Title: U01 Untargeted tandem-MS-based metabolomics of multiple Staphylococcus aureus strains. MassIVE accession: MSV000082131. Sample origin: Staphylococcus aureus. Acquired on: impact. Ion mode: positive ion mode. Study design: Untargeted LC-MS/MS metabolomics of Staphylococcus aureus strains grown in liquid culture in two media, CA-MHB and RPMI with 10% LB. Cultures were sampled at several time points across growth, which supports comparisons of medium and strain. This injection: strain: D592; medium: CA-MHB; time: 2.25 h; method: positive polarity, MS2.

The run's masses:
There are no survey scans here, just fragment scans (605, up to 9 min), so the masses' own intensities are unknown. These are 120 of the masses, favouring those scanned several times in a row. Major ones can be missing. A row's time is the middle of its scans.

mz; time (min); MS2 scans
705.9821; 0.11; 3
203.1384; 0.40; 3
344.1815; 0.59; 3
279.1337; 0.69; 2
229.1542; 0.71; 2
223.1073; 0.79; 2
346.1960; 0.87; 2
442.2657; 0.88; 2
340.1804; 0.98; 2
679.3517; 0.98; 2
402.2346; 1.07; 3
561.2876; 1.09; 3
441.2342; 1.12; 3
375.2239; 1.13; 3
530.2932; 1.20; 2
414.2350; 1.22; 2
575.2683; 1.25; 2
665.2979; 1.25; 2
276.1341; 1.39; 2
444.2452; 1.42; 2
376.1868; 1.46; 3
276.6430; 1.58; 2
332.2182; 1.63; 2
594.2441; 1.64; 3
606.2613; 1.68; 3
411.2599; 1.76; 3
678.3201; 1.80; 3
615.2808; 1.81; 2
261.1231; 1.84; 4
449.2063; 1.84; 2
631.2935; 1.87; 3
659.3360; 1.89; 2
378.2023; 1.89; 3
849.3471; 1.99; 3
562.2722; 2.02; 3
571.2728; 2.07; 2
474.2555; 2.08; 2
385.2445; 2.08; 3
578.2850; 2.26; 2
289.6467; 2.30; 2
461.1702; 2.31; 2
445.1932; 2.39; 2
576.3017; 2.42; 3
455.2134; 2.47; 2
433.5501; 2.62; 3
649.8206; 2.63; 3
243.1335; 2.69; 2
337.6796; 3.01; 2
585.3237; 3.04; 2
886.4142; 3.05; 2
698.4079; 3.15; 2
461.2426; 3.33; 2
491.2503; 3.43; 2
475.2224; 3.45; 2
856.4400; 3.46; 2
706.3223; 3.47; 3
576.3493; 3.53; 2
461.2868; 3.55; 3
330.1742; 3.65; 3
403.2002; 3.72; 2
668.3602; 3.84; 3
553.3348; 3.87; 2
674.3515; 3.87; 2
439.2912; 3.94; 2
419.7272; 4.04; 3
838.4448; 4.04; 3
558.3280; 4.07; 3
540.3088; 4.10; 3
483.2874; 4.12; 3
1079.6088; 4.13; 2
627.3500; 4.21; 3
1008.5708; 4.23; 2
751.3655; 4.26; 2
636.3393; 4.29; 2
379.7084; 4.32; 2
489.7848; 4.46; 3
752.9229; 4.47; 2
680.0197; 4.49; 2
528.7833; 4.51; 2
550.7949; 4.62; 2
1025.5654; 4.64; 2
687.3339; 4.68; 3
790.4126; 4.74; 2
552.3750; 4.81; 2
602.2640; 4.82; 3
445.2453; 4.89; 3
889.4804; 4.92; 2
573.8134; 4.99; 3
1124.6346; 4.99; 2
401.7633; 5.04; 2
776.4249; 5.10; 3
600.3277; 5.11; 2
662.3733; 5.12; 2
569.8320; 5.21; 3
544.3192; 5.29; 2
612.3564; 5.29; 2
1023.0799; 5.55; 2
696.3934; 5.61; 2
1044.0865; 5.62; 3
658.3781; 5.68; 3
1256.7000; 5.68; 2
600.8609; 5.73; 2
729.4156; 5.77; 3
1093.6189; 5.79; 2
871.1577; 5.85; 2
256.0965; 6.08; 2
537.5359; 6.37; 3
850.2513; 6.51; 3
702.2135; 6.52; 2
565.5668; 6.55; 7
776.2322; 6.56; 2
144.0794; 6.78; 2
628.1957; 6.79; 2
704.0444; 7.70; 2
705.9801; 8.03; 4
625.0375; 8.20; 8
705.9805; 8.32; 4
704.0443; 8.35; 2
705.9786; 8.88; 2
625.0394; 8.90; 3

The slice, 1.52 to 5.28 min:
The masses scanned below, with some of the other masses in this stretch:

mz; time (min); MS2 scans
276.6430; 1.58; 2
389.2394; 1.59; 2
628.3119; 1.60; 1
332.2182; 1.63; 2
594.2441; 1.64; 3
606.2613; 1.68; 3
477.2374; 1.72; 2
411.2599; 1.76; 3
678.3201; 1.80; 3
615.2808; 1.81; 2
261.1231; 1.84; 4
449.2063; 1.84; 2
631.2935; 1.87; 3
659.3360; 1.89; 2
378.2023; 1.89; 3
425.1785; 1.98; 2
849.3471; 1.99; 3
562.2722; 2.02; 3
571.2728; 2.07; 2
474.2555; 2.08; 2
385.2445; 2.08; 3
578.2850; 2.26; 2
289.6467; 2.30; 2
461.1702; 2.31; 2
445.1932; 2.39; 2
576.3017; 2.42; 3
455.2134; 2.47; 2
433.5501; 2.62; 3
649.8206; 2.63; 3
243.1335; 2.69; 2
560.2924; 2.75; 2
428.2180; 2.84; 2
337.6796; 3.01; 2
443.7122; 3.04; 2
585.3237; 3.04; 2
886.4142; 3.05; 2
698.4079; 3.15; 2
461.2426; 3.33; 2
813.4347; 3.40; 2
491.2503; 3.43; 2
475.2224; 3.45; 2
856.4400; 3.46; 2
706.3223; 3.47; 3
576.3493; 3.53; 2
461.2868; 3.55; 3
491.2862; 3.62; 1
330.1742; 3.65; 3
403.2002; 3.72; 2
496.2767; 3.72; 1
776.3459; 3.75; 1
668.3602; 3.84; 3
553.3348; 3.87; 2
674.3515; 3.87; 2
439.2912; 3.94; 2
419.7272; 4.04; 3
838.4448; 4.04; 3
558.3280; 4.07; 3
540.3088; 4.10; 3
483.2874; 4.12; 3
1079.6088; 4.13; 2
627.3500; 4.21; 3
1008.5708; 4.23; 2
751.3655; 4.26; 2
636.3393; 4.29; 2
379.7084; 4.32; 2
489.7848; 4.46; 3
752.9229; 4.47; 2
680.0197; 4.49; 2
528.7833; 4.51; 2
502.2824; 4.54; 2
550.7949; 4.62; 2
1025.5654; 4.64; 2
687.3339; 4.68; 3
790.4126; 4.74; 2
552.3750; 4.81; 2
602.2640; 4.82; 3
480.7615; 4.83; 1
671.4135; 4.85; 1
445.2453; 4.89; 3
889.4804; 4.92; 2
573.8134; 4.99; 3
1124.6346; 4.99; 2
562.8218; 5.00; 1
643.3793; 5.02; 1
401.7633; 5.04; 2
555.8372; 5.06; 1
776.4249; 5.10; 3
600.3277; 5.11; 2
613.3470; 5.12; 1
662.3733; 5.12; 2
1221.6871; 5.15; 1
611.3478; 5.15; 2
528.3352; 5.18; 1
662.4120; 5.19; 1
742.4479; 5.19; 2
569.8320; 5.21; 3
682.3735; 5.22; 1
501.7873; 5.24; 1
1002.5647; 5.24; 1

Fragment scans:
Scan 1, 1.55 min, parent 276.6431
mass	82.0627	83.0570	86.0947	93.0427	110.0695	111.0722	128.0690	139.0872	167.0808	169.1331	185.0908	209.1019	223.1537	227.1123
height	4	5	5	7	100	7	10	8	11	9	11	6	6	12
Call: No confident match or formula.

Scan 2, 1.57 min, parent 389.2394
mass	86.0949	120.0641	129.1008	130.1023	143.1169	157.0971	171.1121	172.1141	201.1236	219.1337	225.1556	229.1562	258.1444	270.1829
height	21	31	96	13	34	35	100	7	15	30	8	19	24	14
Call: Ion C17H33N4O6+, likely [M+H]+ of C17H32N4O6; structure open.
Peak assignments:
  258.1444: C11H20N3O4+ loss of C6H13NO2
  225.1556: C7H21N4O4+ loss of C10H12O2
  219.1337: C9H19N2O4+ loss of C8H14N2O2
  201.1236: C9H17N2O3+ loss of C8H16N2O3
  171.1121: C8H15N2O2+
  157.0971: C7H13N2O2+
  143.1169: C7H15N2O+
  129.1008: C6H13N2O+
  120.0641: C4H10NO3+
  86.0949: C5H12N+
Ranked candidates for C17H32N4O6 [M+H]+:
  CC(C)CC(N)C(=O)NCC(=O)NC(C(=O)NC(C(=O)O)C(C)O)C(C)C (in silico), p=7%
  CCC(C)C(N)C(=O)NCC(=O)NC(C(=O)NC(C(=O)O)C(C)O)C(C)C (in silico), p=6%
  something else, p=87%

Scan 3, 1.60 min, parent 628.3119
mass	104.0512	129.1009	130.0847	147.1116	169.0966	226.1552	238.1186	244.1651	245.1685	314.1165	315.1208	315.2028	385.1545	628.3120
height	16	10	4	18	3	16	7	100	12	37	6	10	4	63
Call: Ion C27H46N7O8S+, likely [M+H]+ of C27H45N7O8S; structure open.
Peak assignments:
  628.3120: C27H46N7O8S+ (precursor)
  385.1545: C16H25N4O5S+
  244.1651: C11H22N3O3+
  147.1116: C6H15N2O2+
  130.0847: C6H12NO2+
  129.1009: C6H13N2O+
  104.0512: C4H10NS+
Ranked candidates for C27H45N7O8S [M+H]+:
  CSCCC(NC(=O)C(C)NC(=O)C1CCC(=O)N1)C(=O)NC(C)C(=O)N1CCCC1C(=O)NC(CCCCN)C(=O)O (in silico), p=20%
  something else, p=80%

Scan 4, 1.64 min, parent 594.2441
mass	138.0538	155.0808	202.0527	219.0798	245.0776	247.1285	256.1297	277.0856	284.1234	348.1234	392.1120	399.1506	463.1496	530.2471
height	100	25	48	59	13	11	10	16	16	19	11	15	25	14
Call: Ion C23H40N5O11S+, likely [M+H]+ of C23H39N5O11S; structure open.
Peak assignments:
  392.1120: C14H22N3O8S+
  284.1234: C12H18N3O5+
  247.1285: C10H19N2O5+
  202.0527: C8H12NO3S+
  155.0808: C7H11N2O2+
  138.0538: C7H8NO2+

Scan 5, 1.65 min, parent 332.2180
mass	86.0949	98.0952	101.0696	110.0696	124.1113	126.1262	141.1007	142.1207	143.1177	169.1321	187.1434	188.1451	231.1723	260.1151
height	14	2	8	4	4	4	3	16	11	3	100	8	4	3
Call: Ion C15H30N3O5+, likely [M+H]+ of C15H29N3O5; structure open.
Peak assignments:
  187.1434: C9H19N2O2+ loss of C6H11NO3
  143.1177: C7H15N2O+ loss of C8H15NO4
  142.1207: C8H16NO+ loss of C7H14N2O4
  124.1113: C8H14N+
  110.0696: C5H8N3+
  101.0696: C4H9N2O+
  86.0949: C5H12N+
Ranked candidates for C15H29N3O5 [M+H]+:
  Thr-Ile-Val, CCC(C)C(NC(=O)C(N)C(C)O)C(=O)NC(C(=O)O)C(C)C, p=13%
  Thr-Leu-Val, CC(C)CC(NC(=O)C(N)C(C)O)C(=O)NC(C(=O)O)C(C)C, p=9%
  something else, p=78%

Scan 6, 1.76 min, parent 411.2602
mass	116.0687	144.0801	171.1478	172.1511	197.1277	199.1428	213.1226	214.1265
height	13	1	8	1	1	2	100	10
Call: [M+H]+ of C20H34N4O5; probably CC(C)C(N)C(=O)NC(C(=O)N1CCCC1C(=O)N1CCCC1C(=O)O)C(C)C or a near isomer.
Peak assignments:
  213.1226: C10H17N2O3+ loss of C10H18N2O2
  171.1478: C9H19N2O+

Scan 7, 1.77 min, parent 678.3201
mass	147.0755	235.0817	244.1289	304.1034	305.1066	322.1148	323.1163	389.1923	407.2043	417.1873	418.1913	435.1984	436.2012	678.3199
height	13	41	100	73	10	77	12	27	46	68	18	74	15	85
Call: Tentative composition C29H44N9O10+.
Peak assignments:
  678.3199: C29H44N9O10+ (precursor)
  147.0755: C5H11N2O3+

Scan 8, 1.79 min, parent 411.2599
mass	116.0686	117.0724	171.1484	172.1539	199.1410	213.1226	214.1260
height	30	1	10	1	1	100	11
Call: [M+H]+ of C20H34N4O5; probably CC(C)C(N)C(=O)NC(C(=O)N1CCCC1C(=O)N1CCCC1C(=O)O)C(C)C or a near isomer. Likely class: Polypeptides.
Peak assignments:
  213.1226: C10H17N2O3+ loss of C10H18N2O2
  171.1484: C9H19N2O+

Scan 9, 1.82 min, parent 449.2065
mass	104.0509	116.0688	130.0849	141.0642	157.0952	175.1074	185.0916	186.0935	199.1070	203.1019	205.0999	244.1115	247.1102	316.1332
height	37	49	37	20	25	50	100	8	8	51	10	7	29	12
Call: [M+H]+ of C18H32N4O7S; a weak lead is CSCCC(NC(=O)C(NC(=O)C(N)C(C)O)C(C)O)C(=O)N1CCCC1C(=O)O or something close to it.
Peak assignments:
  247.1102: C10H19N2O3S+
  203.1019: C8H15N2O4+
  199.1070: C9H15N2O3+
  185.0916: C8H13N2O3+
  175.1074: C7H15N2O3+
  157.0952: C7H13N2O2+
  141.0642: C6H9N2O2+
  130.0849: C6H12NO2+
  104.0509: C4H10NS+

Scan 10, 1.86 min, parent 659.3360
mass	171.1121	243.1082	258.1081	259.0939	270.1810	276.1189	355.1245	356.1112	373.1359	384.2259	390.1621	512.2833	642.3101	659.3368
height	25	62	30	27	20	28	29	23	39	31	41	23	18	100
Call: Ion C27H47N8O11+, likely [M+H]+ of C27H46N8O11; structure open.
Peak assignments:
  659.3368: C27H47N8O11+ (precursor)
  642.3101: C27H44N7O11+ loss of NH3
  384.2259: C22H30N3O3+
  373.1359: C14H21N4O8+
  270.1810: C13H24N3O3+
  171.1121: C8H15N2O2+
Ranked candidates for C27H46N8O11 [M+H]+:
  CCC(C)C(N)C(=O)NCC(=O)NC(C(=O)NC(CC(N)=O)C(=O)NC(CCC(N)=O)C(=O)NC(CCC(=O)O)C(=O)O)C(C)C (in silico), p=16%
  something else, p=84%

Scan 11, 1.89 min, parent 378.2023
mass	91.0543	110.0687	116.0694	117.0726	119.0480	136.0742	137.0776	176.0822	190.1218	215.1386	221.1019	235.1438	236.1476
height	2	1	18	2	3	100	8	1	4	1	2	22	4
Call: [M+H]+ of C19H27N3O5; probably Tyr-Val-Pro, CC(C)C(NC(=O)C(N)Cc1ccc(O)cc1)C(=O)N1CCCC1C(=O)O or a near isomer.
Peak assignments:
  235.1438: C13H19N2O2+ loss of C6H9NO3
  136.0742: C8H10NO+
  116.0694: C5H10NO2+

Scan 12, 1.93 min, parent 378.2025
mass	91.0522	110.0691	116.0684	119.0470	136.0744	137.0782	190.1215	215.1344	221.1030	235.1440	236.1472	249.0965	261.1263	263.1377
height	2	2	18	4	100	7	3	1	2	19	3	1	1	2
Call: [M+H]+ of C19H27N3O5; probably Tyr-Val-Pro, CC(C)C(NC(=O)C(N)Cc1ccc(O)cc1)C(=O)N1CCCC1C(=O)O or a near isomer.
Peak assignments:
  235.1440: C13H19N2O2+ loss of C6H9NO3
  136.0744: C8H10NO+

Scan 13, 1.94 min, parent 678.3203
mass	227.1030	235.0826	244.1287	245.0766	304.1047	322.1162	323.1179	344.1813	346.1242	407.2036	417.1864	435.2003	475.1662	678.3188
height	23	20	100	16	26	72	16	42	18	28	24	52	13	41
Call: Tentative composition C29H44N9O10+. A better scan would help confirm this.

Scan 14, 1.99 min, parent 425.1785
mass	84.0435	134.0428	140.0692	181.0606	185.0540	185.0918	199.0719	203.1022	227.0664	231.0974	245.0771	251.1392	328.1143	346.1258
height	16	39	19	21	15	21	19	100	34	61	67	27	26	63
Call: Unassigned.

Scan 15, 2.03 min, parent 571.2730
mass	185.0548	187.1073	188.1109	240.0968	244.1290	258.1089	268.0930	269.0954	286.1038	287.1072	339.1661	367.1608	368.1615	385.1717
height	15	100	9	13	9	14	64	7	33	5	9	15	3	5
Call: Ion C24H39N6O10+, likely [M+H]+ of C24H38N6O10; structure open.
Peak assignments:
  244.1290: C10H18N3O4+
  240.0968: C10H14N3O4+
  187.1073: C8H15N2O3+

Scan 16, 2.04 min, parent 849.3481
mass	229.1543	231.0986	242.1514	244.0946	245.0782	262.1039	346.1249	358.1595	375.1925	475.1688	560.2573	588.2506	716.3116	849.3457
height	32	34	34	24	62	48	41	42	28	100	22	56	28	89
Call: Tentative composition C33H53N8O18+.
Peak assignments:
  849.3457: C33H53N8O18+ (precursor)
  229.1543: C11H21N2O3+

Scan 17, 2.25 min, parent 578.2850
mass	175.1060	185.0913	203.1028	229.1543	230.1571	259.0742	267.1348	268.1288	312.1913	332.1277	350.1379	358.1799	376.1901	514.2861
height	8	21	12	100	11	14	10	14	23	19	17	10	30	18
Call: Ion C24H44N5O9S+, likely [M+H]+ of C24H43N5O9S; structure open.
Peak assignments:
  350.1379: C13H24N3O6S+
  332.1277: C13H22N3O5S+
  229.1543: C11H21N2O3+
  203.1028: C8H15N2O4+
  185.0913: C8H13N2O3+
  175.1060: C7H15N2O3+

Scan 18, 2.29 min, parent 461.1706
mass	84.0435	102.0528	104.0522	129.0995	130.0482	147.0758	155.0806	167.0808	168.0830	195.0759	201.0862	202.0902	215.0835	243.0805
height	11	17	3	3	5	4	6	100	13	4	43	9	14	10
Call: Tentative composition C18H29N4O8S+.
Peak assignments:
  201.0862: C8H13N2O4+
  195.0759: C9H11N2O3+
  167.0808: C8H11N2O2+
  155.0806: C7H11N2O2+
  130.0482: C5H8NO3+
  84.0435: C4H6NO+

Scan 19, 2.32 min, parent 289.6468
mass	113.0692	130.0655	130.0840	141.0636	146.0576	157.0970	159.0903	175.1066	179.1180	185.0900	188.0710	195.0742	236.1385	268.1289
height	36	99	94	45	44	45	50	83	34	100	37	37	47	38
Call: No confident match or formula.

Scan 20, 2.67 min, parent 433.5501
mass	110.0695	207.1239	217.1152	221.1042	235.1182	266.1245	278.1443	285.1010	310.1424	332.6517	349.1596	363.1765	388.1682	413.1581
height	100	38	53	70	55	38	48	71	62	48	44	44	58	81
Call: Unassigned.

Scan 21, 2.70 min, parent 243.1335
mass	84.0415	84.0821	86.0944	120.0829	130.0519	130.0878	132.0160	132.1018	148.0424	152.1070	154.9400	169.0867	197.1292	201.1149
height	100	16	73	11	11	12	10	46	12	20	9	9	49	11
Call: Composition C11H19N2O4+; not identified further. A better scan would help confirm this.

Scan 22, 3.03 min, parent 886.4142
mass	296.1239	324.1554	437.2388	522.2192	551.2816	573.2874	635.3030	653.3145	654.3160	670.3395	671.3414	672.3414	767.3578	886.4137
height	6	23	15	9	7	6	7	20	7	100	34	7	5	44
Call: Ion C37H60N9O16+, likely [M+H]+ of C37H59N9O16; structure open.

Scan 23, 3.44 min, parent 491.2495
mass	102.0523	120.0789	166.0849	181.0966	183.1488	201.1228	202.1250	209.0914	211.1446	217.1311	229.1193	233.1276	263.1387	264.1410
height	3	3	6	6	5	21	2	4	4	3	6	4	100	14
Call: Composition C24H35N4O7+; not identified further.
Peak assignments:
  263.1387: C14H19N2O3+
  211.1446: C11H19N2O2+
  209.0914: C10H13N2O3+
  201.1228: C9H17N2O3+
  183.1488: C10H19N2O+
  181.0966: C9H13N2O2+
  166.0849: C9H12NO2+

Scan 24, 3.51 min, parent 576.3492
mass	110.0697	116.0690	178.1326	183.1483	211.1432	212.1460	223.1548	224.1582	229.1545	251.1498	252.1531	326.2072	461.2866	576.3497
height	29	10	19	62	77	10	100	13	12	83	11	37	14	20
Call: Ion C28H46N7O6+, likely [M+H]+ of C28H45N7O6; structure open.
Peak assignments:
  576.3497: C28H46N7O6+ (precursor)
  229.1545: C11H21N2O3+
  211.1432: C11H19N2O2+
  183.1483: C10H19N2O+
  178.1326: C10H16N3+
  110.0697: C5H8N3+
Ranked candidates for C28H45N7O6 [M+H]+:
  CC(C)CC(NC(=O)C1CCCN1C(=O)C(CC(C)C)NC(=O)C(N)Cc1cnc[nH]1)C(=O)N1CCCC1C(=O)O, p=13%
  CCC(C)C(NC(=O)C1CCCN1C(=O)C(NC(=O)C(N)Cc1cnc[nH]1)C(C)CC)C(=O)N1CCCC1C(=O)O (in silico), p=4%
  CCC(C)C(NC(=O)C(N)Cc1cnc[nH]1)C(=O)N1CCCC1C(=O)NC(CC(C)C)C(=O)N1CCCC1C(=O)O (in silico), p=3%
  something else, p=80%

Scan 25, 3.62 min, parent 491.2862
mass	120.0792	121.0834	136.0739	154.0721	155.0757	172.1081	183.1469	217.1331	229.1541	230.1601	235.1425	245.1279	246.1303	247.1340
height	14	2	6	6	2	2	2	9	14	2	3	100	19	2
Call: Composition C25H39N4O6+; not identified further.
Peak assignments:
  245.1279: C14H17N2O2+
  229.1541: C11H21N2O3+
  217.1331: C13H17N2O+
  120.0792: C8H10N+

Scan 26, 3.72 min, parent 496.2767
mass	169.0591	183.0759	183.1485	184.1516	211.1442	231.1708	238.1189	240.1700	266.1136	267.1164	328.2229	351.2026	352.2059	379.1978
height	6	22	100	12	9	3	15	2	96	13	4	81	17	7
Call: Ion C23H38N5O7+, likely [M+H]+ of C23H37N5O7; structure open. Likely class: Polypeptides.
Peak assignments:
  379.1978: C18H27N4O5+ loss of C5H11NO2
  211.1442: C11H19N2O2+
  183.1485: C10H19N2O+
  183.0759: C8H11N2O3+
  169.0591: C7H9N2O3+
Ranked candidates for C23H37N5O7 [M+H]+:
  CCC(C)C(NC(=O)C1CCCN1C(=O)CNC(=O)C1CCC(=O)N1)C(=O)NC(C(=O)O)C(C)C (in silico), p=15%
  CC(C)CC(NC(=O)C1CCCN1C(=O)CNC(=O)C1CCC(=O)N1)C(=O)NC(C(=O)O)C(C)C (in silico), p=4%
  something else, p=81%

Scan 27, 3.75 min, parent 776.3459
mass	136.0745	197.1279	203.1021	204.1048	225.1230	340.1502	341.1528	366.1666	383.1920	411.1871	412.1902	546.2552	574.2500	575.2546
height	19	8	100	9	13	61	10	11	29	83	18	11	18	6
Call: Ion C35H50N7O13+, likely [M+H]+ of C35H49N7O13; structure open.
Peak assignments:
  225.1230: C11H17N2O3+
  197.1279: C10H17N2O2+
  136.0745: C8H10NO+
Ranked candidates for C35H49N7O13 [M+H]+:
  CC(C)CC(NC(=O)C1CCC(=O)N1)C(=O)NC(CC(=O)O)C(=O)NC(C)C(=O)NC(Cc1ccc(O)cc1)C(=O)N1CCCC1C(=O)NC(CO)C(=O)O (in silico), p=10%
  something else, p=90%

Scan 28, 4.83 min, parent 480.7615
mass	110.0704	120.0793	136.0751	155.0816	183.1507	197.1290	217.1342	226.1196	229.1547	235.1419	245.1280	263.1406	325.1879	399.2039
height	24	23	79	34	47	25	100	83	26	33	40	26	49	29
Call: Unassigned.

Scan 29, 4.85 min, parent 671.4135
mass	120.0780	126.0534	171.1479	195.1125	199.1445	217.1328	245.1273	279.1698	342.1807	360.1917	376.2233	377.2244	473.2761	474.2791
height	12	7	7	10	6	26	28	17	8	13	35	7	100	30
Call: [M+H]+ of C35H54N6O7; a weak lead is CC(C)CC(NC(=O)C(Cc1ccccc1)NC(=O)C1CCCN1C(=O)C1CCCN1C(=O)C(NC(=O)C(N)C(C)C)C(C)C)C(=O)O or something close to it.
Peak assignments:
  473.2761: C25H37N4O5+ loss of C10H18N2O2
  279.1698: C15H23N2O3+
  245.1273: C14H17N2O2+
  217.1328: C13H17N2O+
  199.1445: C10H19N2O2+
  195.1125: C10H15N2O2+
  171.1479: C9H19N2O+
  126.0534: C6H8NO2+

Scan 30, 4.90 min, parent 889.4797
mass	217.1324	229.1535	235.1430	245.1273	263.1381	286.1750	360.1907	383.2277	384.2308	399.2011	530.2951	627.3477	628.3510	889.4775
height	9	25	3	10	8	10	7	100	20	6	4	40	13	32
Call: [M+H]+ of C46H64N8O10; a weak lead is CCC(C)C(NC(=O)C1CCCN1C(=O)CNC(=O)C1CCCN1C(=O)C(Cc1ccccc1)NC(=O)C1CCCN1C(=O)C(Cc1ccc(O)cc1)NC(=O)C(N)C(C)C)C(=O)O or something close to it.
Peak assignments:
  889.4775: C46H65N8O10+ (precursor)
  263.1381: C14H19N2O3+
  245.1273: C14H17N2O2+
  229.1535: C11H21N2O3+
  217.1324: C13H17N2O+
Ranked candidates for C46H64N8O10 [M+H]+:
  CCC(C)C(NC(=O)C1CCCN1C(=O)CNC(=O)C1CCCN1C(=O)C(Cc1ccccc1)NC(=O)C1CCCN1C(=O)C(Cc1ccc(O)cc1)NC(=O)C(N)C(C)C)C(=O)O, p=38%
  something else, p=62%

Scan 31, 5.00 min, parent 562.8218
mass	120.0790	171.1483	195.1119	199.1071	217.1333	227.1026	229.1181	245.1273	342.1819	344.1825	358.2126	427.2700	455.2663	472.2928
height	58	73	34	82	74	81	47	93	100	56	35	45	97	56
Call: Unassigned.

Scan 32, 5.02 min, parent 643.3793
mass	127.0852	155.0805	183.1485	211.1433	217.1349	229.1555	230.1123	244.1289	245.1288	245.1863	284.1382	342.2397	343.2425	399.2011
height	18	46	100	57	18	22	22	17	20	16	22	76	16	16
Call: Ion C33H51N6O7+, likely [M+H]+ of C33H50N6O7; structure open. Likely class: Polypeptides.
Peak assignments:
  399.2011: C21H27N4O4+
  284.1382: C16H18N3O2+
  245.1863: C12H25N2O3+
  245.1288: C14H17N2O2+
  244.1289: C10H18N3O4+
  230.1123: C9H16N3O4+
  211.1433: C11H19N2O2+
  183.1485: C10H19N2O+
  155.0805: C7H11N2O2+
  127.0852: C6H11N2O+
Ranked candidates for C33H50N6O7 [M+H]+:
  CCC(C)C(NC(=O)C(NC(=O)C1CCCN1C(=O)C(Cc1ccccc1)NC(=O)C1CCCN1C(=O)CN)C(C)CC)C(=O)O, p=9%
  CCC(C)C(NC(=O)C1CCCN1C(=O)C(Cc1ccccc1)NC(=O)C1CCCN1C(=O)CN)C(=O)NC(CC(C)C)C(=O)O, p=3%
  something else, p=88%

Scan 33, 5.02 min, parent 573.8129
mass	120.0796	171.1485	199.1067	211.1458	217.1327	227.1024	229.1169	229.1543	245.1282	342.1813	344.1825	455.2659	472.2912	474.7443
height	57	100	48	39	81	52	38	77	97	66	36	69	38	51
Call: Unknown.

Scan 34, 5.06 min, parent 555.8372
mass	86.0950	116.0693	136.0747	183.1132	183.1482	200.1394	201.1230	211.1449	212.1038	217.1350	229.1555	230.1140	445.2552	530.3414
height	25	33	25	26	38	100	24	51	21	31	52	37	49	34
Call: Low-mass fragments fit 116.0693 C5H10NO2+, 86.0950 C5H12N+.

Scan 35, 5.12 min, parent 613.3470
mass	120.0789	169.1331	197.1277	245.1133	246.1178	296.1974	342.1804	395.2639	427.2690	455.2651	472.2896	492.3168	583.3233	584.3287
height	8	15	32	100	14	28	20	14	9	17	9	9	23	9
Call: Tentative composition C29H49N4O10+.
Peak assignments:
  472.2896: C24H42NO8+ loss of C5H7N3O2
  427.2690: C23H39O7+ loss of C6H10N4O3
  245.1133: C10H17N2O5+
  197.1277: C10H17N2O2+
  169.1331: C9H17N2O+
  120.0789: C8H10N+

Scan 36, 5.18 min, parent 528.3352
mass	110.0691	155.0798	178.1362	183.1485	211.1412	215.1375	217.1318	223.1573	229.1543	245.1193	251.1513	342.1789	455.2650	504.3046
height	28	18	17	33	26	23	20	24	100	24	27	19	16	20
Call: No annotation.

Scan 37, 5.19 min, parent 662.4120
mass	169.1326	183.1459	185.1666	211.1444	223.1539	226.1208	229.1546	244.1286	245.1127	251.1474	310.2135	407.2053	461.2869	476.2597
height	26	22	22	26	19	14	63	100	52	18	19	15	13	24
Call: Not annotated.

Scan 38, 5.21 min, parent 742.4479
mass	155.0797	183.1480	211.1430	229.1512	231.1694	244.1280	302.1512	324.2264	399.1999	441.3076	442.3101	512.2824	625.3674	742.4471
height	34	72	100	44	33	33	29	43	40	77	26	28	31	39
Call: [M+H]+ of C38H59N7O8; a weak lead is CCC(C)C(NC(=O)C(NC(=O)C1CCCN1C(=O)C(Cc1ccccc1)NC(=O)C1CCCN1C(=O)CN)C(C)CC)C(=O)NC(C(=O)O)C(C)C or something close to it.
Peak assignments:
  742.4471: C38H60N7O8+ (precursor)
  324.2264: C17H30N3O3+
  302.1512: C21H20NO+
  231.1694: C11H23N2O3+
  211.1430: C11H19N2O2+
  183.1480: C10H19N2O+
Ranked candidates for C38H59N7O8 [M+H]+:
  CCC(C)C(NC(=O)C(NC(=O)C1CCCN1C(=O)C(Cc1ccccc1)NC(=O)C1CCCN1C(=O)CN)C(C)CC)C(=O)NC(C(=O)O)C(C)C, p=23%
  CCC(C)C(NC(=O)C1CCCN1C(=O)C(Cc1ccccc1)NC(=O)C1CCCN1C(=O)CN)C(=O)NC(CC(C)C)C(=O)NC(C(=O)O)C(C)C, p=16%
  something else, p=61%

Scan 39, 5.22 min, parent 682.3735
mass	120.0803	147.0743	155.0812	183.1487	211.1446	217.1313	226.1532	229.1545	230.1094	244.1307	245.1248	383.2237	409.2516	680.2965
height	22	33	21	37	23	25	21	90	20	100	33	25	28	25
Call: Low-mass fragments fit 147.0743 C5H11N2O3+, 120.0803 C8H10N+.

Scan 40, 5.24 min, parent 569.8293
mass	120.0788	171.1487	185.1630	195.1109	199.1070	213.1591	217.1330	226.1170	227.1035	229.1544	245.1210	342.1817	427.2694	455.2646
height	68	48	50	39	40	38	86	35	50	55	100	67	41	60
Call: Not annotated.

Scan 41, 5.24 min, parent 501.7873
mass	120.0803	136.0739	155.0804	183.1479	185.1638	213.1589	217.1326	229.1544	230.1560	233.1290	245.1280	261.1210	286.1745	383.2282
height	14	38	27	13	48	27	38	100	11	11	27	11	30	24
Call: Low-mass fragments fit 120.0803 C8H10N+.

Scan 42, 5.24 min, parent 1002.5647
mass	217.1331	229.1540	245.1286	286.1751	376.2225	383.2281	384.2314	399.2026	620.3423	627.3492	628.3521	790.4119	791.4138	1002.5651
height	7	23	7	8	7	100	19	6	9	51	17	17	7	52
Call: Ion C52H76N9O11+, likely [M+H]+ of C52H75N9O11; structure open.
Peak assignments:
  1002.5651: C52H76N9O11+ (precursor)
  229.1540: C11H21N2O3+
  217.1331: C13H17N2O+

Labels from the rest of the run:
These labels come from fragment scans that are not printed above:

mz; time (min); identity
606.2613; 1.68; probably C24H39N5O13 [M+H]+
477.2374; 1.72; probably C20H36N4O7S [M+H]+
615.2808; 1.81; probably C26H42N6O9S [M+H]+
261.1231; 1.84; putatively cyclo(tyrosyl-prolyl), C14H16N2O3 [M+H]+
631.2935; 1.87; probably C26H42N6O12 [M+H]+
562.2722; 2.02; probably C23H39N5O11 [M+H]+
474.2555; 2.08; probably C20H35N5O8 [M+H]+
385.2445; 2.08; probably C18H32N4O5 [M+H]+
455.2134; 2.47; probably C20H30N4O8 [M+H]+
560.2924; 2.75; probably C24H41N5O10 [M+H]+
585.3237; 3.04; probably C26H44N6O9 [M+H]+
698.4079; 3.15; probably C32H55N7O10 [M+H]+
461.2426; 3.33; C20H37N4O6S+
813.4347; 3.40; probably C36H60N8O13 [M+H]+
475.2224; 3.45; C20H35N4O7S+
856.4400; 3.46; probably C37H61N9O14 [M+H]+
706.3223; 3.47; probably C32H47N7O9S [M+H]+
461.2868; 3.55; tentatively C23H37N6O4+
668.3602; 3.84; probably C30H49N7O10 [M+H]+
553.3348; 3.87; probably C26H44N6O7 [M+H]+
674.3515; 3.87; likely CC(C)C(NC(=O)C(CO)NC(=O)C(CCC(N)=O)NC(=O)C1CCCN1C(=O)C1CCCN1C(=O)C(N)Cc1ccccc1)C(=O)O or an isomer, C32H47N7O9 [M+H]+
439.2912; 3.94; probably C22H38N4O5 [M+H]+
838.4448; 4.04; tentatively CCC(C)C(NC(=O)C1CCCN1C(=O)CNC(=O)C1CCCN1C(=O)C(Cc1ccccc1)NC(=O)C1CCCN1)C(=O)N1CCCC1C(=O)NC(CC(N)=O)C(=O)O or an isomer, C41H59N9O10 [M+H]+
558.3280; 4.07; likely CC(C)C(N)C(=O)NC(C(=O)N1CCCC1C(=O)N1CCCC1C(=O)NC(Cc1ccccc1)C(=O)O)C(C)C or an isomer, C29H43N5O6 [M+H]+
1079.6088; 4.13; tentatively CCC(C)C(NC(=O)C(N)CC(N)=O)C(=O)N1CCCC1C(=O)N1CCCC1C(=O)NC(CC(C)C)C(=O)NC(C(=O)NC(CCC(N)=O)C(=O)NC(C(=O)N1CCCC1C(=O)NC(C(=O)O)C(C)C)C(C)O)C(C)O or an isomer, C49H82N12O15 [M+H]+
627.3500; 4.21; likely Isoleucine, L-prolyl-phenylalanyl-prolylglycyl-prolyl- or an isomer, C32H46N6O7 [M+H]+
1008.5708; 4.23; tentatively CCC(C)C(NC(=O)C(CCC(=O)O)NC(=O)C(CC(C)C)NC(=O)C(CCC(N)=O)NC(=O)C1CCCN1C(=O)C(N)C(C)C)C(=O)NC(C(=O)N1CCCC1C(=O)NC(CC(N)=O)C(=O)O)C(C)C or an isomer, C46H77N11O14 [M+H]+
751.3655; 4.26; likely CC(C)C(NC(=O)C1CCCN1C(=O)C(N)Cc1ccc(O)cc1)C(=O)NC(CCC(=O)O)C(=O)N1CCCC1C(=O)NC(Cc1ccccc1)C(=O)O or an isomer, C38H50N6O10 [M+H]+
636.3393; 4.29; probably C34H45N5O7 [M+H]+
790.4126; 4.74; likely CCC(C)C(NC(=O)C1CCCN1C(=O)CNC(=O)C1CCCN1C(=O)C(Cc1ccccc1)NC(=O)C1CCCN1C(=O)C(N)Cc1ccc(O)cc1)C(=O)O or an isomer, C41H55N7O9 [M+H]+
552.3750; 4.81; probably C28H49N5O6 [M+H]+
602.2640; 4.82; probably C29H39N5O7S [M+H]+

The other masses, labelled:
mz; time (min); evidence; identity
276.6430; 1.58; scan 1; not assigned
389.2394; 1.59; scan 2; probably C17H32N4O6 [M+H]+
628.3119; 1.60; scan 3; probably C27H45N7O8S [M+H]+
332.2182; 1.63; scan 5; probably C15H29N3O5 [M+H]+
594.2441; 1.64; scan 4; probably C23H39N5O11S [M+H]+
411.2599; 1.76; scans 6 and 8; likely CC(C)C(N)C(=O)NC(C(=O)N1CCCC1C(=O)N1CCCC1C(=O)O)C(C)C or an isomer, C20H34N4O5 [M+H]+
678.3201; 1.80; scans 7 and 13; tentatively C29H44N9O10+
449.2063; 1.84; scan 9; tentatively CSCCC(NC(=O)C(NC(=O)C(N)C(C)O)C(C)O)C(=O)N1CCCC1C(=O)O or an isomer, C18H32N4O7S [M+H]+
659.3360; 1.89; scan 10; probably C27H46N8O11 [M+H]+
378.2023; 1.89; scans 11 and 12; likely Tyr-Val-Pro or an isomer, C19H27N3O5 [M+H]+
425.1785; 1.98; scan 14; not assigned
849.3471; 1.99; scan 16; tentatively C33H53N8O18+
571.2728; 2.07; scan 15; probably C24H38N6O10 [M+H]+
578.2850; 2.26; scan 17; probably C24H43N5O9S [M+H]+
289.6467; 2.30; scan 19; not assigned
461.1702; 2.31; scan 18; tentatively C18H29N4O8S+
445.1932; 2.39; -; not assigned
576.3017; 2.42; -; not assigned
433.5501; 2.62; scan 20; not assigned
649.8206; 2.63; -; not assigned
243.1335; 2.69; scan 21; probably C11H19N2O4+
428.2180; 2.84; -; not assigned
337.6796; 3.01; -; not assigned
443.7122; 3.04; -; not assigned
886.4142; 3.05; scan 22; probably C37H59N9O16 [M+H]+
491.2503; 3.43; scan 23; C24H35N4O7+
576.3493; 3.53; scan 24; probably C28H45N7O6 [M+H]+
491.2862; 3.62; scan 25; C25H39N4O6+
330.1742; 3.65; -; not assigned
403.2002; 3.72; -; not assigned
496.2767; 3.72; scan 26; probably C23H37N5O7 [M+H]+
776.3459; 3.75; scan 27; probably C35H49N7O13 [M+H]+
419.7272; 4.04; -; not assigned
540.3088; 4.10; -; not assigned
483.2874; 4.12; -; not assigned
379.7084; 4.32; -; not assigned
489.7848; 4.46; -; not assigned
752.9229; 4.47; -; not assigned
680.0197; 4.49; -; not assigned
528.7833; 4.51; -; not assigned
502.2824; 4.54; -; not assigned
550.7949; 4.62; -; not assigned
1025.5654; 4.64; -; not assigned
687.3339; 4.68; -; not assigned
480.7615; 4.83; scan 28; not assigned
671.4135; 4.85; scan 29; tentatively CC(C)CC(NC(=O)C(Cc1ccccc1)NC(=O)C1CCCN1C(=O)C1CCCN1C(=O)C(NC(=O)C(N)C(C)C)C(C)C)C(=O)O or an isomer, C35H54N6O7 [M+H]+
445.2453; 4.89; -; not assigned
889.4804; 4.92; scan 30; tentatively CCC(C)C(NC(=O)C1CCCN1C(=O)CNC(=O)C1CCCN1C(=O)C(Cc1ccccc1)NC(=O)C1CCCN1C(=O)C(Cc1ccc(O)cc1)NC(=O)C(N)C(C)C)C(=O)O or an isomer, C46H64N8O10 [M+H]+
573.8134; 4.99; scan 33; not assigned
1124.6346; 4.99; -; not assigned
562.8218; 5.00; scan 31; not assigned
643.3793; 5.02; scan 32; probably C33H50N6O7 [M+H]+
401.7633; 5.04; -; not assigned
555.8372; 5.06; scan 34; not assigned
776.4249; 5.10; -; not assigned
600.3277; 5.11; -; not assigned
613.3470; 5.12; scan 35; tentatively C29H49N4O10+
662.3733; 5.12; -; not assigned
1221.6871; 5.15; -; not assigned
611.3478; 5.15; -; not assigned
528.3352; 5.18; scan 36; not assigned
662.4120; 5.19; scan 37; not assigned
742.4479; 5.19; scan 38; tentatively CCC(C)C(NC(=O)C(NC(=O)C1CCCN1C(=O)C(Cc1ccccc1)NC(=O)C1CCCN1C(=O)CN)C(C)CC)C(=O)NC(C(=O)O)C(C)C or an isomer, C38H59N7O8 [M+H]+
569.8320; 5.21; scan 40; not assigned
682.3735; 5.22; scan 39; not assigned
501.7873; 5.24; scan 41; not assigned
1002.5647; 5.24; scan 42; probably C52H75N9O11 [M+H]+